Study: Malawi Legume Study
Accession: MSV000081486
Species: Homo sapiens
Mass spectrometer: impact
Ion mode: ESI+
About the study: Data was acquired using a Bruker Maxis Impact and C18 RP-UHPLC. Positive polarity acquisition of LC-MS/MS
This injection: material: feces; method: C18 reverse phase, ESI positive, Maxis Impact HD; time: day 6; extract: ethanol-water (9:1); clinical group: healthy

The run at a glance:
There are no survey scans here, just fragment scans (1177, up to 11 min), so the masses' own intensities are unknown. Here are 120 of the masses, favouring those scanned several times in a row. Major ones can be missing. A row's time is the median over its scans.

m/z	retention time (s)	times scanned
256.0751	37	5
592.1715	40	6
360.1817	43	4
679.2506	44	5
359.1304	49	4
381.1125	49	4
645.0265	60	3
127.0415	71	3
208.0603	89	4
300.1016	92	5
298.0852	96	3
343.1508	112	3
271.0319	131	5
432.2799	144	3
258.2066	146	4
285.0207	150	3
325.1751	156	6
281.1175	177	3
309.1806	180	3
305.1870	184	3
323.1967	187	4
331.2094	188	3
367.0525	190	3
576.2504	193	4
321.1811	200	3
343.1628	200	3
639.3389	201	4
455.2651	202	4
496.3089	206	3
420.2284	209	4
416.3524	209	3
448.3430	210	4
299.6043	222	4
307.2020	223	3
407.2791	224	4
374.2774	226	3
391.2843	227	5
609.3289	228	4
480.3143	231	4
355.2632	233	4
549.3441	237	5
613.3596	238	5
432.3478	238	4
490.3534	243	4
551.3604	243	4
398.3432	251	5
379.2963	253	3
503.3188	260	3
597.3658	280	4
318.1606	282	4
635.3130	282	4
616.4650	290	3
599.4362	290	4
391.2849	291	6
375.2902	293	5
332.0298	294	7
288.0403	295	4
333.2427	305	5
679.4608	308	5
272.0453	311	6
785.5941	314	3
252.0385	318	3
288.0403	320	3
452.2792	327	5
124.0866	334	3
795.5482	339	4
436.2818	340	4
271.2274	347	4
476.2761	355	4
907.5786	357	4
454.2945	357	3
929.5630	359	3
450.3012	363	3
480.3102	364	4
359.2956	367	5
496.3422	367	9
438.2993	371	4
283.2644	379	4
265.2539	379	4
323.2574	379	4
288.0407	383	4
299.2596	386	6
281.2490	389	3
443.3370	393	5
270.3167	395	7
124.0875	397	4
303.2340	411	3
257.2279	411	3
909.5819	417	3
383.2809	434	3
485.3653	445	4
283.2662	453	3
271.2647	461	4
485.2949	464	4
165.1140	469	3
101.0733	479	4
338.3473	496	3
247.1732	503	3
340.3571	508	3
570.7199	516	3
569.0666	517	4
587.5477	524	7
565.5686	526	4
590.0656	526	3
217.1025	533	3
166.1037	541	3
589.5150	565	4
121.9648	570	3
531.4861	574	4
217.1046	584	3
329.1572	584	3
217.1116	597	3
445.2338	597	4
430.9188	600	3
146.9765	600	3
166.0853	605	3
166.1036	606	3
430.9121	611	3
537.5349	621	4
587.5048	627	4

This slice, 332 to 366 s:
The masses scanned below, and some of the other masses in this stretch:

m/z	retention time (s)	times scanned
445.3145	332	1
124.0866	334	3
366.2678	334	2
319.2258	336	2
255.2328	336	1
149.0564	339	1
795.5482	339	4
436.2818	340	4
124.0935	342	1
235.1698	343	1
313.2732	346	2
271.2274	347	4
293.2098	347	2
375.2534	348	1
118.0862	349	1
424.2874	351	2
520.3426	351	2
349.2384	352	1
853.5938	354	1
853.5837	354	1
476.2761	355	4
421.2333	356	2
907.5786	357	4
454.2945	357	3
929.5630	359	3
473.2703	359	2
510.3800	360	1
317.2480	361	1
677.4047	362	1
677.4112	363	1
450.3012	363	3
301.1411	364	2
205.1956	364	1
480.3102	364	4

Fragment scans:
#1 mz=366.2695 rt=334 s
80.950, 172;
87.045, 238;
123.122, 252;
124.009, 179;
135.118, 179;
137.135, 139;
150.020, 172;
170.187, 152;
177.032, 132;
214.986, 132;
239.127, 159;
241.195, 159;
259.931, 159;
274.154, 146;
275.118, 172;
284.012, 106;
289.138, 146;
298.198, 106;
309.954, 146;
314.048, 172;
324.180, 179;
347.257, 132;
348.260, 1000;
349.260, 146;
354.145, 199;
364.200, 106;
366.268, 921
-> Precursor loses H2O to 348.260. By mass alone: 135.118 C10H15+, 87.045 C4H7O2+.

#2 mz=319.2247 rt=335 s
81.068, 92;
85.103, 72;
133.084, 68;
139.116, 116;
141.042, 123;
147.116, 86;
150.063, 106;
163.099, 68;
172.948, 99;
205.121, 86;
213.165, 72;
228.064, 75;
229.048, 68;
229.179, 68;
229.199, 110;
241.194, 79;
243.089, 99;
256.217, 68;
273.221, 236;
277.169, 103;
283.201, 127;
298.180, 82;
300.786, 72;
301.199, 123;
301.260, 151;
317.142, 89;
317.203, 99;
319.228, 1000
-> Ion formula probably C20H31O3+. A better scan would help confirm this.

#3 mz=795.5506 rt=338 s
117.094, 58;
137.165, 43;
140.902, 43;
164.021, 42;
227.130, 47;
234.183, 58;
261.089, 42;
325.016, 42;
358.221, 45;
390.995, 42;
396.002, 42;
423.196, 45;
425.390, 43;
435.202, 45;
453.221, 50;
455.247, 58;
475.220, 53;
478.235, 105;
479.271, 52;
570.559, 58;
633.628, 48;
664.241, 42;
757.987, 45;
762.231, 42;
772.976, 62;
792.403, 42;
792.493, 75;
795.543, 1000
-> Ion formula probably C39H80NaO14+. Another ion of the same compound would help confirm this.

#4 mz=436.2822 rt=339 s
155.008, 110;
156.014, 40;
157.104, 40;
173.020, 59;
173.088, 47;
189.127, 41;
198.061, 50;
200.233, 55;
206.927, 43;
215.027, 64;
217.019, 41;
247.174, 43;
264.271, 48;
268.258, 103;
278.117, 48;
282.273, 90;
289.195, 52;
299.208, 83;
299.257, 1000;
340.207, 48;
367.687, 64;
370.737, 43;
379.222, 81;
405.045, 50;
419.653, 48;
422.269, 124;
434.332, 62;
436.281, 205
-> Ion formula probably C21H43NO6P+. A better scan would help confirm this. Confidence 0.75.
Peak formulas, by exact mass:
  173.020 C3H10O6P+
  189.127 C13H17O+
  278.117 C11H21NO5P+ (C10H22O lost)
  299.257 C18H35O3+ (C3H8NO3P lost)
  379.222 C18H36O6P+ (C3H7N lost)
  422.269 C20H41NO6P+ (CH2 lost)
  436.281 C21H43NO6P+ precursor

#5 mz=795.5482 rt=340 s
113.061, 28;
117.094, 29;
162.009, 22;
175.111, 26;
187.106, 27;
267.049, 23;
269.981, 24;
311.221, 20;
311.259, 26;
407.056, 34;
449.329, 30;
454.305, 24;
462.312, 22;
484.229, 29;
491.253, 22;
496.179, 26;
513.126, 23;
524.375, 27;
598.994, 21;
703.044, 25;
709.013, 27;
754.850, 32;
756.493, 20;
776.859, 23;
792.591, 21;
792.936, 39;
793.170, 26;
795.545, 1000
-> Ion formula probably C39H80NaO14+. Another ion of the same compound would help confirm this.

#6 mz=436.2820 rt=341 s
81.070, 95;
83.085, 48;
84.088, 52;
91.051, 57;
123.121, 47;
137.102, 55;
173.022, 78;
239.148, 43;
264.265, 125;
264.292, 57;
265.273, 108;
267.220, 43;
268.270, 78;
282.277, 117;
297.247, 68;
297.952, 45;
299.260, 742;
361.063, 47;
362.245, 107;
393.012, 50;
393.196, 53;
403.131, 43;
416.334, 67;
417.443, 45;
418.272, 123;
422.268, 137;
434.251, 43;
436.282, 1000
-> Ion formula probably C21H43NO6P+. A better scan would help confirm this. Confidence 0.74.
Peak formulas, by exact mass:
  81.070 C6H9+
  83.085 C6H11+
  173.022 C3H10O6P+
  282.277 C18H36NO+ (C3H7O5P lost)
  299.260 C18H35O3+ (C3H8NO3P lost)
  362.245 C18H37NO4P+ (C3H6O2 lost)
  418.272 C21H41NO5P+ (H2O lost)
  422.268 C20H41NO6P+ (CH2 lost)
  436.282 C21H43NO6P+ precursor

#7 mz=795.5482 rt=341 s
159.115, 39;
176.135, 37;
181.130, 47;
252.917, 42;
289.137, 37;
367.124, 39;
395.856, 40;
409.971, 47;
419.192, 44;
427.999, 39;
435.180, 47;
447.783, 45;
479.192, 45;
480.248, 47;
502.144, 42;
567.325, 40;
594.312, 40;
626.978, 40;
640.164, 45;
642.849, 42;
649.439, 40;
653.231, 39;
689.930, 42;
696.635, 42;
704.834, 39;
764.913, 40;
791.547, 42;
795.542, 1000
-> Ion formula probably C39H80NaO14+. Another ion of the same compound would help confirm this.

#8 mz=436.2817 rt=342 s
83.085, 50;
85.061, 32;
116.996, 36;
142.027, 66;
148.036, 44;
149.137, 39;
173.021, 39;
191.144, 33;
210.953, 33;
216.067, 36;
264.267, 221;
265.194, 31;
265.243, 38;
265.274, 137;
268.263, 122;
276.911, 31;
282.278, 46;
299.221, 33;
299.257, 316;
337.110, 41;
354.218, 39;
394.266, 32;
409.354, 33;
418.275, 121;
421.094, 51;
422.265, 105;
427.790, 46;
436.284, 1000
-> Ion formula probably C21H43NO6P+. A better scan would help confirm this. Confidence 0.72.
Peak formulas, by exact mass:
  83.085 C6H11+
  142.027 C2H9NO4P+
  173.021 C3H10O6P+
  191.144 C13H19O+
  264.267 C18H34N+ (C3H9O6P lost)
  265.194 C13H30O3P+ (C8H13NO3 lost)
  268.263 C17H34NO+ (C4H9O5P lost)
  282.278 C18H36NO+ (C3H7O5P lost)
  299.257 C18H35O3+ (C3H8NO3P lost)
  354.218 C19H33NO3P+
  418.275 C21H41NO5P+ (H2O lost)
  422.265 C20H41NO6P+ (CH2 lost)
  436.284 C21H43NO6P+ precursor

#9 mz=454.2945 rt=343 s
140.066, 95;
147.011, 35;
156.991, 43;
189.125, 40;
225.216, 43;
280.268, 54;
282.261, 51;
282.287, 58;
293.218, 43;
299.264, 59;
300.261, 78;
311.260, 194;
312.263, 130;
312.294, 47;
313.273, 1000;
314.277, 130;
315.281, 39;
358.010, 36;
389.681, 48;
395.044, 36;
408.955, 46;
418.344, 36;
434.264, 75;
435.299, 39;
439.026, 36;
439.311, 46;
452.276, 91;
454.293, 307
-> Level 3: LPE 16:0 | C21H44NO7P | [M+H]+. Branching and the place of the chain on the backbone are not determined.
Peak formulas, by exact mass:
  156.991 C2H6O6P+
  311.260 C19H35O3+
  313.273 C19H37O3+ (C2H8NO4P lost)
  454.293 C21H45NO7P+ precursor

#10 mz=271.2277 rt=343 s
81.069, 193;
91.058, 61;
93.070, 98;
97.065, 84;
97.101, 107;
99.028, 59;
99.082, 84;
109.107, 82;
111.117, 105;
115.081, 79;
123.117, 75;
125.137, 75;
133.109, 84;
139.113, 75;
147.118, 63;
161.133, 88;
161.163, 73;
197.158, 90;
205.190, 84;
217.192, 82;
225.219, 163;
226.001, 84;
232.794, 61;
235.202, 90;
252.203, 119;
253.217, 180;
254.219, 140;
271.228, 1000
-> Ion formula probably C16H31O3+.

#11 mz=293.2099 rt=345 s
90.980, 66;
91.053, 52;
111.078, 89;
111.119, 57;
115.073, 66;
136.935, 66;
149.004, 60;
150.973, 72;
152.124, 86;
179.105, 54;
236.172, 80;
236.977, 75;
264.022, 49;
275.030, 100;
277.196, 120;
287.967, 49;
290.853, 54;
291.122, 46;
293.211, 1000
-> Ion formula probably C16H30NaO3+. Another ion of the same compound would help confirm this.

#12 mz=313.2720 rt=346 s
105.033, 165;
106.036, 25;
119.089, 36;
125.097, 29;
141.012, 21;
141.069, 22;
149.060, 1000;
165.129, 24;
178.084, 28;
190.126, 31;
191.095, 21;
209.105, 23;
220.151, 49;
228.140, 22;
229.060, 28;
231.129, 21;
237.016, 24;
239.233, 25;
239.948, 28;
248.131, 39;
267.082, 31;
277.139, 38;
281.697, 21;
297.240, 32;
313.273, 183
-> Formula candidates: C19H37O3+, score 0.37.

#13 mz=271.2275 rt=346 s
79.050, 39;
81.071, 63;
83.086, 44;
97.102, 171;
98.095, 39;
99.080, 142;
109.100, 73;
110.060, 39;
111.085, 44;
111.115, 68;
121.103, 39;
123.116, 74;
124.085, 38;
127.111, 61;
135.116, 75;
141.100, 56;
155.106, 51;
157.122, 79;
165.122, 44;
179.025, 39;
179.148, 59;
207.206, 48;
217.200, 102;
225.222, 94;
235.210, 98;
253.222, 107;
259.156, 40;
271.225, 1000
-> The ion is C16H31O3+.

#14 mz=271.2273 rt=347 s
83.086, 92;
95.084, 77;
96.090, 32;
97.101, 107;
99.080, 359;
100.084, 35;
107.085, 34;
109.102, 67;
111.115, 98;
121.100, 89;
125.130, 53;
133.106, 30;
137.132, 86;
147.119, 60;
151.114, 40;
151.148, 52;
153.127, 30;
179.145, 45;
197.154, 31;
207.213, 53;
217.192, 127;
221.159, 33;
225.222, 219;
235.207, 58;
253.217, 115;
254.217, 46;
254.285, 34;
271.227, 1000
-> C16H31O3+; most likely C16H30O3 as [M+H]+. No structure assigned. Confidence 0.88.
Peak formulas, by exact mass:
  83.086 C6H11+ (C10H20O3 lost)
  97.101 C7H13+ (C9H18O3 lost)
  99.080 C6H11O+ (C10H20O2 lost)
  107.085 C8H11+
  109.102 C8H13+ (C8H18O3 lost)
  121.100 C9H13+
  137.132 C10H17+ (C6H14O3 lost)
  151.148 C11H19+ (C5H12O3 lost)
  153.127 C10H17O+ (C6H14O2 lost)
  197.154 C12H21O2+ (C4H10O lost)
  225.222 C15H29O+ (CH2O2 lost)
  235.207 C16H27O+ (2 H2O lost)
  253.217 C16H29O2+ (H2O lost)
  271.227 C16H31O3+ precursor

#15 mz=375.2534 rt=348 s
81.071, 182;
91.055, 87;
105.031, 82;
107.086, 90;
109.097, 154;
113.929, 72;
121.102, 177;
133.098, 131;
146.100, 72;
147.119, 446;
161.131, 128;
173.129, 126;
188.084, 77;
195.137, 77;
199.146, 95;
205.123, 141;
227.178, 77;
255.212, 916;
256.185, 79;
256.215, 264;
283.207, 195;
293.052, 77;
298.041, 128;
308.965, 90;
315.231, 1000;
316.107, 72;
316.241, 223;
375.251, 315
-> C23H35O4+; most likely C23H34O4 as [M+H]+. No structure assigned. Confidence 0.74.
Peak formulas, by exact mass:
  81.071 C6H9+
  91.055 C7H7+
  107.086 C8H11+
  121.102 C9H13+
  195.137 C12H19O2+ (C11H16O2 lost)
  205.123 C13H17O2+ (C10H18O2 lost)
  255.212 C19H27+ (C4H8O4 lost)
  283.207 C20H27O+ (C3H8O3 lost)
  315.231 C21H31O2+ (C2H4O2 lost)
  375.251 C23H35O4+ precursor
Candidates for C23H34O4 [M+H]+, with the chance of each:
  CC(=O)OC1CCC2(C)C3=CCC4(C)C(OC(C)=O)CCC4C3CCC2C1 14%
  COC(=O)C1=CCC2C3CCC4CC(OC(C)=O)CCC4(C)C3CCC12C 7%
  CC(=O)OC1CCC2(C)C(CC=C3C2CCC2(C)C(OC(C)=O)CCC32)C1 6%
  none of these 73%

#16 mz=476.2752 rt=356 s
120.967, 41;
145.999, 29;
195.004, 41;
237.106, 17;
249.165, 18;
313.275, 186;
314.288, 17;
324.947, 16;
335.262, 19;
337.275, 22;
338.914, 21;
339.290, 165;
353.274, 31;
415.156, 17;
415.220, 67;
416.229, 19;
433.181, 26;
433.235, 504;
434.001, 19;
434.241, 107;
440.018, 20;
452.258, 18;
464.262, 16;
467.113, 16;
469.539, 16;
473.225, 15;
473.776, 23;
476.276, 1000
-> This mass peaks at the same time as that of scan 9, and together they fit one molecule, C21H44NO7P, as [M+H]+ there and [M+Na]+ here. So this ion is probably C21H44NNaO7P+.
Peak formulas, by exact mass:
  145.999 C2H6NNaO3P+
  313.275 C19H37O3+ (C2H7NNaO4P lost)
  339.290 C19H40NaO3+ (C2H4NO4P lost)
  415.220 C19H37NaO6P+ (C2H7NO lost)
  433.235 C19H39NaO7P+ (C2H5N lost)
  476.276 C21H44NNaO7P+ precursor

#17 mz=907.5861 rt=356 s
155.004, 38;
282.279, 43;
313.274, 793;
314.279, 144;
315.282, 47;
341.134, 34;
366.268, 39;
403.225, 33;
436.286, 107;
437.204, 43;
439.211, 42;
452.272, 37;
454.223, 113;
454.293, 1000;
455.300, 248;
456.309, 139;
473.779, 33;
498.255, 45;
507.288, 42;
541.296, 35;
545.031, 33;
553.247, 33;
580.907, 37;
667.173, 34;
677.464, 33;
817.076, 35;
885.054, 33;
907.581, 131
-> This mass peaks at the same time as that of scan 9, and the two masses fit one molecule, C21H44NO7P, as [M+H]+ there and [2M+H]+ here. That would make the ion C42H89N2O14P2+.
Peak formulas, by exact mass:
  282.279 C18H36NO+
  907.581 C42H89N2O14P2+ precursor

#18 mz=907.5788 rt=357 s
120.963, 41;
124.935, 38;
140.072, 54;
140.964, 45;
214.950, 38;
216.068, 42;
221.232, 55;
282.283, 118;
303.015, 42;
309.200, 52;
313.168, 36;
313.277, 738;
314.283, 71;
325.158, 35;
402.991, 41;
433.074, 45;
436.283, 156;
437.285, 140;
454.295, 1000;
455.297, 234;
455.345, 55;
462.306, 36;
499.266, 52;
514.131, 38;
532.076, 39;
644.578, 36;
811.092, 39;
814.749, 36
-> This mass peaks at the same time as that of scan 9, and together they fit one molecule, C21H44NO7P, as [M+H]+ there and [2M+H]+ here. That would make the ion C42H89N2O14P2+.
Peak formulas, by exact mass:
  140.072 C7H10NO2+

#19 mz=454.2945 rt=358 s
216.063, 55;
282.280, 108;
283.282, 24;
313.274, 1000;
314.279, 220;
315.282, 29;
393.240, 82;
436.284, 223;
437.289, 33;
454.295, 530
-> lysophosphatidylethanolamine; LPE 16:0; C21H44NO7P; [M+H]+. Branching and the place of the chain on the backbone are not determined.
Peak formulas, by exact mass:
  216.063 C5H15NO6P+
  282.280 C18H36NO+ (C3H9O6P lost)
  313.274 C19H37O3+ (C2H8NO4P lost)
  393.240 C19H38O6P+ (C2H7NO lost)
  436.284 C21H43NO6P+ (H2O lost)
  454.295 C21H45NO7P+ precursor

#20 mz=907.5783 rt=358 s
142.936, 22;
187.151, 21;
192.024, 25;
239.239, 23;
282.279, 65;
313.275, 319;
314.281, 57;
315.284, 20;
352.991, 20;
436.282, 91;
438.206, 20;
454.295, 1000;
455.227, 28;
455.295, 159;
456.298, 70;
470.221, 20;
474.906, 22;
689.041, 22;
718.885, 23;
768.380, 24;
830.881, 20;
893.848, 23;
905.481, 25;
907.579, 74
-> This mass peaks at the same time as that of scan 9, and together they fit one molecule, C21H44NO7P, as [M+H]+ there and [2M+H]+ here. The ion is then C42H89N2O14P2+.
Peak formulas, by exact mass:
  282.279 C18H36NO+
  907.579 C42H89N2O14P2+ precursor

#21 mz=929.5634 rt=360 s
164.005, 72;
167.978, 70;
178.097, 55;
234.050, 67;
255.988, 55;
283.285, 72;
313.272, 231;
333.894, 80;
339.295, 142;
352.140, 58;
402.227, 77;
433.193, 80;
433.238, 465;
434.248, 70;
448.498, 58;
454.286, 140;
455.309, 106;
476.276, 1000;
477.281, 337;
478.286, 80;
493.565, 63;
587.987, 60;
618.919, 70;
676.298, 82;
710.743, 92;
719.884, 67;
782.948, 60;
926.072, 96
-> This mass peaks at the same time as that of scan 9, and the two masses fit one molecule, C21H44NO7P, as [M+H]+ there and [2M+Na]+ here. A weak lead: LPE 16:0, C21H44NO7P, [2M+Na]+. Another ion of the same compound would help confirm this. Confidence 0.56.
Peak formulas, by exact mass:
  167.978 C2H2NO8+
  234.050 C6H14NNaO5P+
  313.272 C19H37O3+

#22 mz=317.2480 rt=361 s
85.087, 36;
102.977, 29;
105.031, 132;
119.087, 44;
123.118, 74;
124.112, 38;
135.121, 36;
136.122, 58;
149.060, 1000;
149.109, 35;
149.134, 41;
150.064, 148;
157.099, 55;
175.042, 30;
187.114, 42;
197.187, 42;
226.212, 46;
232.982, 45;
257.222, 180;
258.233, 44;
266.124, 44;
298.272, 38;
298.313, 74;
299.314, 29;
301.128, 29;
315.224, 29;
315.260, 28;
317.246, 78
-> C21H33O2+; most likely C21H32O2 as [M+H]+. No structure assigned. Confidence 0.76.
Peak formulas, by exact mass:
  149.060 C9H9O2+ (C12H24 lost)
  317.246 C21H33O2+ precursor

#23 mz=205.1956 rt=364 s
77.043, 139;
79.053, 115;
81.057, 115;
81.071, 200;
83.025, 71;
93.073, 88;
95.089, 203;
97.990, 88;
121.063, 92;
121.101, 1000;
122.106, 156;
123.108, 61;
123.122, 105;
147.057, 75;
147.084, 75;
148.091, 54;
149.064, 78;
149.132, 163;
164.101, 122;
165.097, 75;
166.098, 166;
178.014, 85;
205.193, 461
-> The ion is C15H25+. Confidence 1.00.
Peak formulas, by exact mass:
  79.053 C6H7+ (C9H18 lost)
  81.071 C6H9+ (C9H16 lost)
  121.101 C9H13+ (C6H12 lost)
  149.132 C11H17+ (C4H8 lost)
  205.193 C15H25+ precursor

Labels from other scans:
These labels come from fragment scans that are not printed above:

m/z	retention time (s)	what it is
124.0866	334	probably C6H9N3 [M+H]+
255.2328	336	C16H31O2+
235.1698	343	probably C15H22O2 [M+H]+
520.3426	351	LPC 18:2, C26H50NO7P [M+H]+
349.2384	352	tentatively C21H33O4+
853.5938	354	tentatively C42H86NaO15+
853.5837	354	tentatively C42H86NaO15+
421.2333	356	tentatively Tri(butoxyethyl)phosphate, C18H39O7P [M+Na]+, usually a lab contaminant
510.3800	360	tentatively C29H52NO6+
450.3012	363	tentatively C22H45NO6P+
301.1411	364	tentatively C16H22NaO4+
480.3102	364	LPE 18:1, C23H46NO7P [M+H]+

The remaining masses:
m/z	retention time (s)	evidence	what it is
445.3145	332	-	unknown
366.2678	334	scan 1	unknown
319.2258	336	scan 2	tentatively C20H31O3+
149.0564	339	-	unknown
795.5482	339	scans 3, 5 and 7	tentatively C39H80NaO14+
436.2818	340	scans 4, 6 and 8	tentatively C21H43NO6P+
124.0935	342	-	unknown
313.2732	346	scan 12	unknown
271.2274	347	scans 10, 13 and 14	probably C16H30O3 [M+H]+
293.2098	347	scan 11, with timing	probably [M+Na]+ of the molecule that gives 271.2274 (C16H30O3)
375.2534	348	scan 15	probably C23H34O4 [M+H]+
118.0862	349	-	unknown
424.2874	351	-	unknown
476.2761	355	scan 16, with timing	probably [M+Na]+ of the molecule that gives 454.2945 (LPE 16:0)
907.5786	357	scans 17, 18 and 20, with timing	probably [2M+H]+ of the molecule that gives 454.2945 (LPE 16:0)
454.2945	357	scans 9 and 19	LPE 16:0, C21H44NO7P [M+H]+
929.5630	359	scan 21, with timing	probably [2M+Na]+ of the molecule that gives 454.2945 (LPE 16:0)
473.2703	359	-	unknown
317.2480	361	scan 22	probably C21H32O2 [M+H]+
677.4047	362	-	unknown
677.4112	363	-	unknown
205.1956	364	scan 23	C15H25+

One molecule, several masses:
- At 347 s, 2 masses probably come from one molecule, C16H30O3: 271.2274 [M+H]+ and 293.2098 [M+Na]+.
- At 357 s, 4 masses probably come from one molecule, LPE 16:0 (C21H44NO7P): 454.2945 [M+H]+, 476.2761 [M+Na]+, 907.5786 [2M+H]+ and 929.5630 [2M+Na]+.